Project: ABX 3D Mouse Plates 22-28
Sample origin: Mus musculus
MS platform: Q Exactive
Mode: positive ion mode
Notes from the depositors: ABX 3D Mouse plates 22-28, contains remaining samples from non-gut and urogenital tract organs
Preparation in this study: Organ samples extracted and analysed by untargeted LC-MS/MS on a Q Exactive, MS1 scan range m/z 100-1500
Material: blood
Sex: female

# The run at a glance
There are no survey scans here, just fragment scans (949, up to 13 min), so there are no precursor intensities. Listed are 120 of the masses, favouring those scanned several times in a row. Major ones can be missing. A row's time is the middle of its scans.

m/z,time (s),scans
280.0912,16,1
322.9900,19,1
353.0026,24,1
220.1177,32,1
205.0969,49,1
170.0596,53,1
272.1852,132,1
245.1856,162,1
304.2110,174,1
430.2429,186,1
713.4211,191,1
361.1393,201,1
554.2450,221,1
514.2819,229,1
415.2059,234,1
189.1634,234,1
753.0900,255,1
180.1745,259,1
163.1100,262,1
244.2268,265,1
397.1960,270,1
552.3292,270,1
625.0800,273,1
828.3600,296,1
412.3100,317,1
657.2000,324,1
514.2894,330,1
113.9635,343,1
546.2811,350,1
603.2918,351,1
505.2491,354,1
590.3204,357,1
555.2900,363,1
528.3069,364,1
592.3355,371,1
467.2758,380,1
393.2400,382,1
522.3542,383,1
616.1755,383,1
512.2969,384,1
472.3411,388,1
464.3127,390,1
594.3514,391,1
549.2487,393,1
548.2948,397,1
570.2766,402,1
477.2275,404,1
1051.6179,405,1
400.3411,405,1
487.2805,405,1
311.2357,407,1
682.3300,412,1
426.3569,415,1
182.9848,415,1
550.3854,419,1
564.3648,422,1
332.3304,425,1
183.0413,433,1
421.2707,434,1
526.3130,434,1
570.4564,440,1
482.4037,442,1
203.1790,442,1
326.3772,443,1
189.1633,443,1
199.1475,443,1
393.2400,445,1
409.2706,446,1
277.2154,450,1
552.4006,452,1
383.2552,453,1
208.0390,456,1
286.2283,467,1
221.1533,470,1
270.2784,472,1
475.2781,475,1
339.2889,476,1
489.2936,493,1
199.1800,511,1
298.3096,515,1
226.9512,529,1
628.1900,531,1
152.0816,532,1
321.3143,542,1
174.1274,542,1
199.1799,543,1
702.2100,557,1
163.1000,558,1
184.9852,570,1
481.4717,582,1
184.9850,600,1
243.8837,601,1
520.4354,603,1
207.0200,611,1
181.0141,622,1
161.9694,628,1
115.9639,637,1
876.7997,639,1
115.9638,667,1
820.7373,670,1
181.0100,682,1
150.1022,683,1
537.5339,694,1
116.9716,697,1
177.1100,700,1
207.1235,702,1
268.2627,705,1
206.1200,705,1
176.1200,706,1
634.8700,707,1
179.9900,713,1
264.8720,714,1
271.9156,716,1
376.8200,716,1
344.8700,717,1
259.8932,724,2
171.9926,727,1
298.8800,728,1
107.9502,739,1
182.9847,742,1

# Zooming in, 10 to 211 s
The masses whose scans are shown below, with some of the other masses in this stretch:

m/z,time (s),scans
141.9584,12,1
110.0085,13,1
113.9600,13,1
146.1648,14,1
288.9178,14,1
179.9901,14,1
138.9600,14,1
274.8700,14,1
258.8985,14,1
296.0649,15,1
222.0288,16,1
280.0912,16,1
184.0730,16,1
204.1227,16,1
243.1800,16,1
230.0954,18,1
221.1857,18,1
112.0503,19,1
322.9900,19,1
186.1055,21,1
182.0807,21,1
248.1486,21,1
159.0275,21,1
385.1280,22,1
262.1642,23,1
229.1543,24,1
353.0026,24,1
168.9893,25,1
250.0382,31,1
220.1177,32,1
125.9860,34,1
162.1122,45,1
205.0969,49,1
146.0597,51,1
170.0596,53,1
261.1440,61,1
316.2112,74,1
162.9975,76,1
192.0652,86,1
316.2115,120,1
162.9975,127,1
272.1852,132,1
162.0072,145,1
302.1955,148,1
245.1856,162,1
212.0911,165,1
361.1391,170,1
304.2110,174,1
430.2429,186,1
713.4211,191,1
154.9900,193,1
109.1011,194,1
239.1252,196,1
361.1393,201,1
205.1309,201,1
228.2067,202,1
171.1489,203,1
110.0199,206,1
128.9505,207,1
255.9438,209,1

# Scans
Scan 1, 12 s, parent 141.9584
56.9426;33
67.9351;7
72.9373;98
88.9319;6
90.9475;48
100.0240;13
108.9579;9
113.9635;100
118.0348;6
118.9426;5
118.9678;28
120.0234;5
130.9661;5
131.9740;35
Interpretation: Likely inorganic or metal-containing ion.

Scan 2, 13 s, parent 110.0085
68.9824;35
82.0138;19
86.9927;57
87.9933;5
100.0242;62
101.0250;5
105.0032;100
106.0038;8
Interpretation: Reads as magnesium adduct ion (MgC3H4NO2+).

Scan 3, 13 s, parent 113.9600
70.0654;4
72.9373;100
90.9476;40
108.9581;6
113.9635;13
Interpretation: Likely inorganic or metal-containing ion.

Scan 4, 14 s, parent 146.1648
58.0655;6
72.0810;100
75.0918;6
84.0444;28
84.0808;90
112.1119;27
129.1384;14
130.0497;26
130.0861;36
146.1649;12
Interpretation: [M+H]+ of C7H19N3: spermidine, NCCCCNCCCN. Much of the strong signal is not assigned to this ion.

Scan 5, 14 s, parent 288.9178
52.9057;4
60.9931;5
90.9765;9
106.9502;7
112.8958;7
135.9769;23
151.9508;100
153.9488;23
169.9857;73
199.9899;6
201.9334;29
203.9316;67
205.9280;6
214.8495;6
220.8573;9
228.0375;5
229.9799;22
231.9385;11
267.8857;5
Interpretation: Likely inorganic or metal-containing ion.

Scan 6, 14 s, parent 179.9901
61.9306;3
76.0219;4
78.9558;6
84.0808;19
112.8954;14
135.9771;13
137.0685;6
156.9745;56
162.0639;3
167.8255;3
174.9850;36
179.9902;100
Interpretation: Likely inorganic or metal-containing ion.

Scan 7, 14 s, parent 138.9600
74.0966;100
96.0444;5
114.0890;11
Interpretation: No confident formula. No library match.

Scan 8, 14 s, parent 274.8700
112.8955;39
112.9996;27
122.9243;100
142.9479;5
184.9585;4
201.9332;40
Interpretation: Likely inorganic or metal-containing ion.

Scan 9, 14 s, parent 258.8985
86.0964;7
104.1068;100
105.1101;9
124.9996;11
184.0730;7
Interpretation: No confident formula. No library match.

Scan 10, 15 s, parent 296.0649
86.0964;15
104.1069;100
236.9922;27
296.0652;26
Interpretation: Likely Glycero-3-phosphocholine, C[N+](C)(C)CCOP(=O)([O-])OCC(O)CO (C8H20NO6P, [M+K]+). Likely class: Glycerophospholipids.
Fragment ions: 296.0652: C8H20KNO6P+ (precursor) | 236.9922: C5H11KO6P+ from *CCOP(=O)([O-])OCC(O)CO | 104.1069: C5H14NO+ choline | 86.0964: C5H12N+
Ranked candidates for C8H20NO6P [M+K]+: Glycero-3-phosphocholine, C[N+](C)(C)CCOP(=O)([O-])OCC(O)CO 87% | none of these 13%

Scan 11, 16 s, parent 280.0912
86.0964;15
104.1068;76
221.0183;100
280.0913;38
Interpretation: Elutes with scan 10, and the two masses fit one molecule, C8H20NO6P, as [M+K]+ there and [M+Na]+ here. [M+Na]+ of C8H20NO6P: Glycero-3-phosphocholine, C[N+](C)(C)CCOP(=O)([O-])OCC(O)CO. Likely class: Glycerophospholipids.
Fragment ions: 280.0913: C8H20NNaO6P+ (precursor) | 221.0183: C5H11NaO6P+ from *CCOP(=O)([O-])OCC(O)CO | 104.1068: C5H14NO+ choline | 86.0964: C5H12N+ (C3H8NaO6P lost)
Ranked candidates for C8H20NO6P [M+Na]+: Glycero-3-phosphocholine, C[N+](C)(C)CCOP(=O)([O-])OCC(O)CO 98% | none of these 2%

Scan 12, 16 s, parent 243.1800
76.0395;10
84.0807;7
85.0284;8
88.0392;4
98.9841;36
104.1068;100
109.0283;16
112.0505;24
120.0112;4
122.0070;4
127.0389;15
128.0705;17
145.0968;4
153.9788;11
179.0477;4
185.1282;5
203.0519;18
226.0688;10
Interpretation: Fragments with one fitting formula: 128.0705 C6H10NO2+, 112.0505 C4H6N3O+, 104.1068 C5H14NO+, 84.0807 C5H10N+, 76.0395 C2H6NO2+. Possible markers: 104.1068 (choline). No confident formula. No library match.

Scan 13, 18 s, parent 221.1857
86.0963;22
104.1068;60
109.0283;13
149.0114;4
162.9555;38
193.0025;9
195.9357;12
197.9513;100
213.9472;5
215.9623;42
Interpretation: Fragments with one fitting formula: 104.1068 C5H14NO+, 86.0963 C5H12N+. Possible markers: 104.1068 (choline), 86.0963 (leucine or isoleucine immonium). No confident formula. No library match.

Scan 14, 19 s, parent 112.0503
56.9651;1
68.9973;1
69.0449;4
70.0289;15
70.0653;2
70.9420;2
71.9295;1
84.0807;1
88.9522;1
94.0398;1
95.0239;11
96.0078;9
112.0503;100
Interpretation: Likely Cytosine, N=c1ccnc(O)[nH]1 (C4H5N3O, [M+H]+).
Fragment ions: 112.0503: C4H6N3O+ (precursor) | 95.0239: C4H3N2O+ (NH3 lost) | 94.0398: C4H4N3+ (H2O lost) | 70.0289: C3H4NO+ (CH2N2 lost) | 69.0449: C3H5N2+ (HNCO lost)
Ranked candidates for C4H5N3O [M+H]+: Cytosine, N=c1ccnc(O)[nH]1 73% | Isocytosine, Nc1nc(=O)cc[nH]1 4% | none of these 23%

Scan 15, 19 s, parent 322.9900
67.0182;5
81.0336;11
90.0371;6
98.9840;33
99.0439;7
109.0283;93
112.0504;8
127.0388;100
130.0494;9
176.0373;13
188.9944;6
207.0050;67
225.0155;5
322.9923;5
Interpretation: Fragments with one fitting formula: 112.0504 C4H6N3O+, 109.0283 C6H5O2+, 99.0439 C5H7O2+, 81.0336 C5H5O+. Formula candidates: C10H8KN2O8+ 0.18. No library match.

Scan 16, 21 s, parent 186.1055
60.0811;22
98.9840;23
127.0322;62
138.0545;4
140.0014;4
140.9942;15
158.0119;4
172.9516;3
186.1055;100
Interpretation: C8H16N3S+; most likely C8H15N3S as [M+H]+. No structure assigned. A better scan would help confirm this.
Fragment ions: 186.1055: C8H16N3S+ (precursor) | 127.0322: C5H7N2S+ (C3H9N lost) | 60.0811: C3H10N+ (C5H6N2S lost)

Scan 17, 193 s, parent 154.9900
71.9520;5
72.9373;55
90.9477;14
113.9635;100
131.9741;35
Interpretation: Likely inorganic or metal-containing ion.

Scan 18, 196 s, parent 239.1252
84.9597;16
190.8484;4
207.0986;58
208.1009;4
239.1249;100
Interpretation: Tentative composition C11H20NaO4+.
Fragment ions: 239.1249: C11H20NaO4+ (precursor) | 207.0986: C10H16NaO3+ (CH4O lost)

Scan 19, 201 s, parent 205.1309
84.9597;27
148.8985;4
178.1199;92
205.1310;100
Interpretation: Tentative composition C10H18N2NaO+.
Fragment ions: 205.1310: C10H18N2NaO+ (precursor) | 178.1199: C9H17NNaO+ (HCN lost)

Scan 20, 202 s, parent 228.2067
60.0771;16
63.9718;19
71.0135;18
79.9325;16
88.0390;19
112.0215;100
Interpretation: Tentative composition C12H26N3O+. A better scan would help confirm this.

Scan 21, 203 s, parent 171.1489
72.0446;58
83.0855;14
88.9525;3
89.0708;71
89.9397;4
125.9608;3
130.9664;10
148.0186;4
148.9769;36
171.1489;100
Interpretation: C9H19N2O+; most likely C9H18N2O as [M+H]+. No structure assigned.
Fragment ions: 171.1489: C9H19N2O+ (precursor) | 89.0708: C3H9N2O+ (C6H10 lost) | 83.0855: C6H11+ (C3H8N2O lost) | 72.0446: C3H6NO+ (C6H13N lost)
Ranked candidates for C9H18N2O [M+H]+: 3-Cyclohexyl-1,1-dimethylurea, CN(C)C(=O)NC1CCCCC1 49% | none of these 51%

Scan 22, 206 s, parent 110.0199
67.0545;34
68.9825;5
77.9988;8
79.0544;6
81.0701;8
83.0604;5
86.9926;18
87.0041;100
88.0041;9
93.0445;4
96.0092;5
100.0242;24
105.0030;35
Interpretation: Likely inorganic or metal-containing ion. A better scan would help confirm this.

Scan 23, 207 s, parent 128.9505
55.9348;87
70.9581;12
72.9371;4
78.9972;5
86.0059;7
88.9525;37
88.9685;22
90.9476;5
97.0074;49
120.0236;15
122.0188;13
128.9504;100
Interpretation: Likely inorganic or metal-containing ion.

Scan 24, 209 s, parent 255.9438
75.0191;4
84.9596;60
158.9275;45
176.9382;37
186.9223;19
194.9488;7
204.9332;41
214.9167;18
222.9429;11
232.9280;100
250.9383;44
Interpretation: Likely inorganic or metal-containing ion.

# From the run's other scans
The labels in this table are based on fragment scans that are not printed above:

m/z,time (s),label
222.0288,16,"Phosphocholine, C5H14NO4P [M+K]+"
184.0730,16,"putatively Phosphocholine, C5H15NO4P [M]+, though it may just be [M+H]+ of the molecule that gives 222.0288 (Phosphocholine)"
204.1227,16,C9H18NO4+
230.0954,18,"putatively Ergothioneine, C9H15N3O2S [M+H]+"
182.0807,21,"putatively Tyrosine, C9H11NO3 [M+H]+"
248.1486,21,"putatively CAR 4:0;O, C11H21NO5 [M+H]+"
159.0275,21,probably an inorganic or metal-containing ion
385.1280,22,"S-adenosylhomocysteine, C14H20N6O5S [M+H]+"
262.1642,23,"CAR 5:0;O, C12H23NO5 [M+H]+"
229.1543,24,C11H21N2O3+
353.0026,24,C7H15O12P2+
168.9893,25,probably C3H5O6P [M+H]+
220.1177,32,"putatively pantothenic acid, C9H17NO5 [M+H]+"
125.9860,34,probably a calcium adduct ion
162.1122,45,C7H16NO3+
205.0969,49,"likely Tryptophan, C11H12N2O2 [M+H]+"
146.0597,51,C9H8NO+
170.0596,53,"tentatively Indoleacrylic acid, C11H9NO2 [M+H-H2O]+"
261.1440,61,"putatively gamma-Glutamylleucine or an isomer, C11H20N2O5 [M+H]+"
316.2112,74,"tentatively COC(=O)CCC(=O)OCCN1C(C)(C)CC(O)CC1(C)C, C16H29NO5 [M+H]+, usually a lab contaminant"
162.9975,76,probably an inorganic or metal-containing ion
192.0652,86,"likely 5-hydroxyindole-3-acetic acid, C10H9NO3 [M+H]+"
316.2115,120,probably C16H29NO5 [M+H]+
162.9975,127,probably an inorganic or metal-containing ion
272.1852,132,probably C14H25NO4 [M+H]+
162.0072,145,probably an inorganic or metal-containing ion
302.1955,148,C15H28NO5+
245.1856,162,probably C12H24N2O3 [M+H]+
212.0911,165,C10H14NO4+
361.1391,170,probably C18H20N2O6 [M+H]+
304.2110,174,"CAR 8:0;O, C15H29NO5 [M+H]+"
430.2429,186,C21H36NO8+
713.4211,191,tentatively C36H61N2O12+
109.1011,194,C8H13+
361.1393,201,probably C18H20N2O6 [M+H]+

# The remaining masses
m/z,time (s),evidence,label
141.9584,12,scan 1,probably an inorganic or metal-containing ion
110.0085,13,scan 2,probably a magnesium adduct ion
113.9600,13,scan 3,probably an inorganic or metal-containing ion
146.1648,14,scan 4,"likely spermidine, C7H19N3 [M+H]+ (the spectrum may be mixed)"
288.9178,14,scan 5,probably an inorganic or metal-containing ion
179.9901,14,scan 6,probably an inorganic or metal-containing ion
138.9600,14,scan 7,no label
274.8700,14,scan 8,probably an inorganic or metal-containing ion
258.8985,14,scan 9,no label
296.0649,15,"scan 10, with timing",probably [M+K]+ of the molecule that gives 280.0912 (Glycero-3-phosphocholine)
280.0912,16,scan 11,"Glycero-3-phosphocholine, C8H20NO6P [M+Na]+"
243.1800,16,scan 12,no label
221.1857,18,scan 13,no label
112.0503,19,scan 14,"likely Cytosine, C4H5N3O [M+H]+"
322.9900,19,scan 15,no label
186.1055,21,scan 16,probably C8H15N3S [M+H]+
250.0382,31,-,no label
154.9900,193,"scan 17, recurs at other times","probably an inorganic or metal-containing ion (perhaps background, or a peak's tail)"
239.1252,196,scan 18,tentatively C11H20NaO4+
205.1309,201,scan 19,tentatively C10H18N2NaO+
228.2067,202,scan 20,tentatively C12H26N3O+
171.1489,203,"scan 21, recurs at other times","probably C9H18N2O [M+H]+ (perhaps background, or a peak's tail)"
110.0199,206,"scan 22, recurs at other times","probably an inorganic or metal-containing ion (perhaps background, or a peak's tail)"
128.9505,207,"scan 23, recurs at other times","probably an inorganic or metal-containing ion (perhaps background, or a peak's tail)"
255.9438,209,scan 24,probably an inorganic or metal-containing ion

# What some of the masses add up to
- At 16 s, 2 masses probably come from one molecule, Glycero-3-phosphocholine (C8H20NO6P): 280.0912 [M+Na]+ and 296.0649 [M+K]+.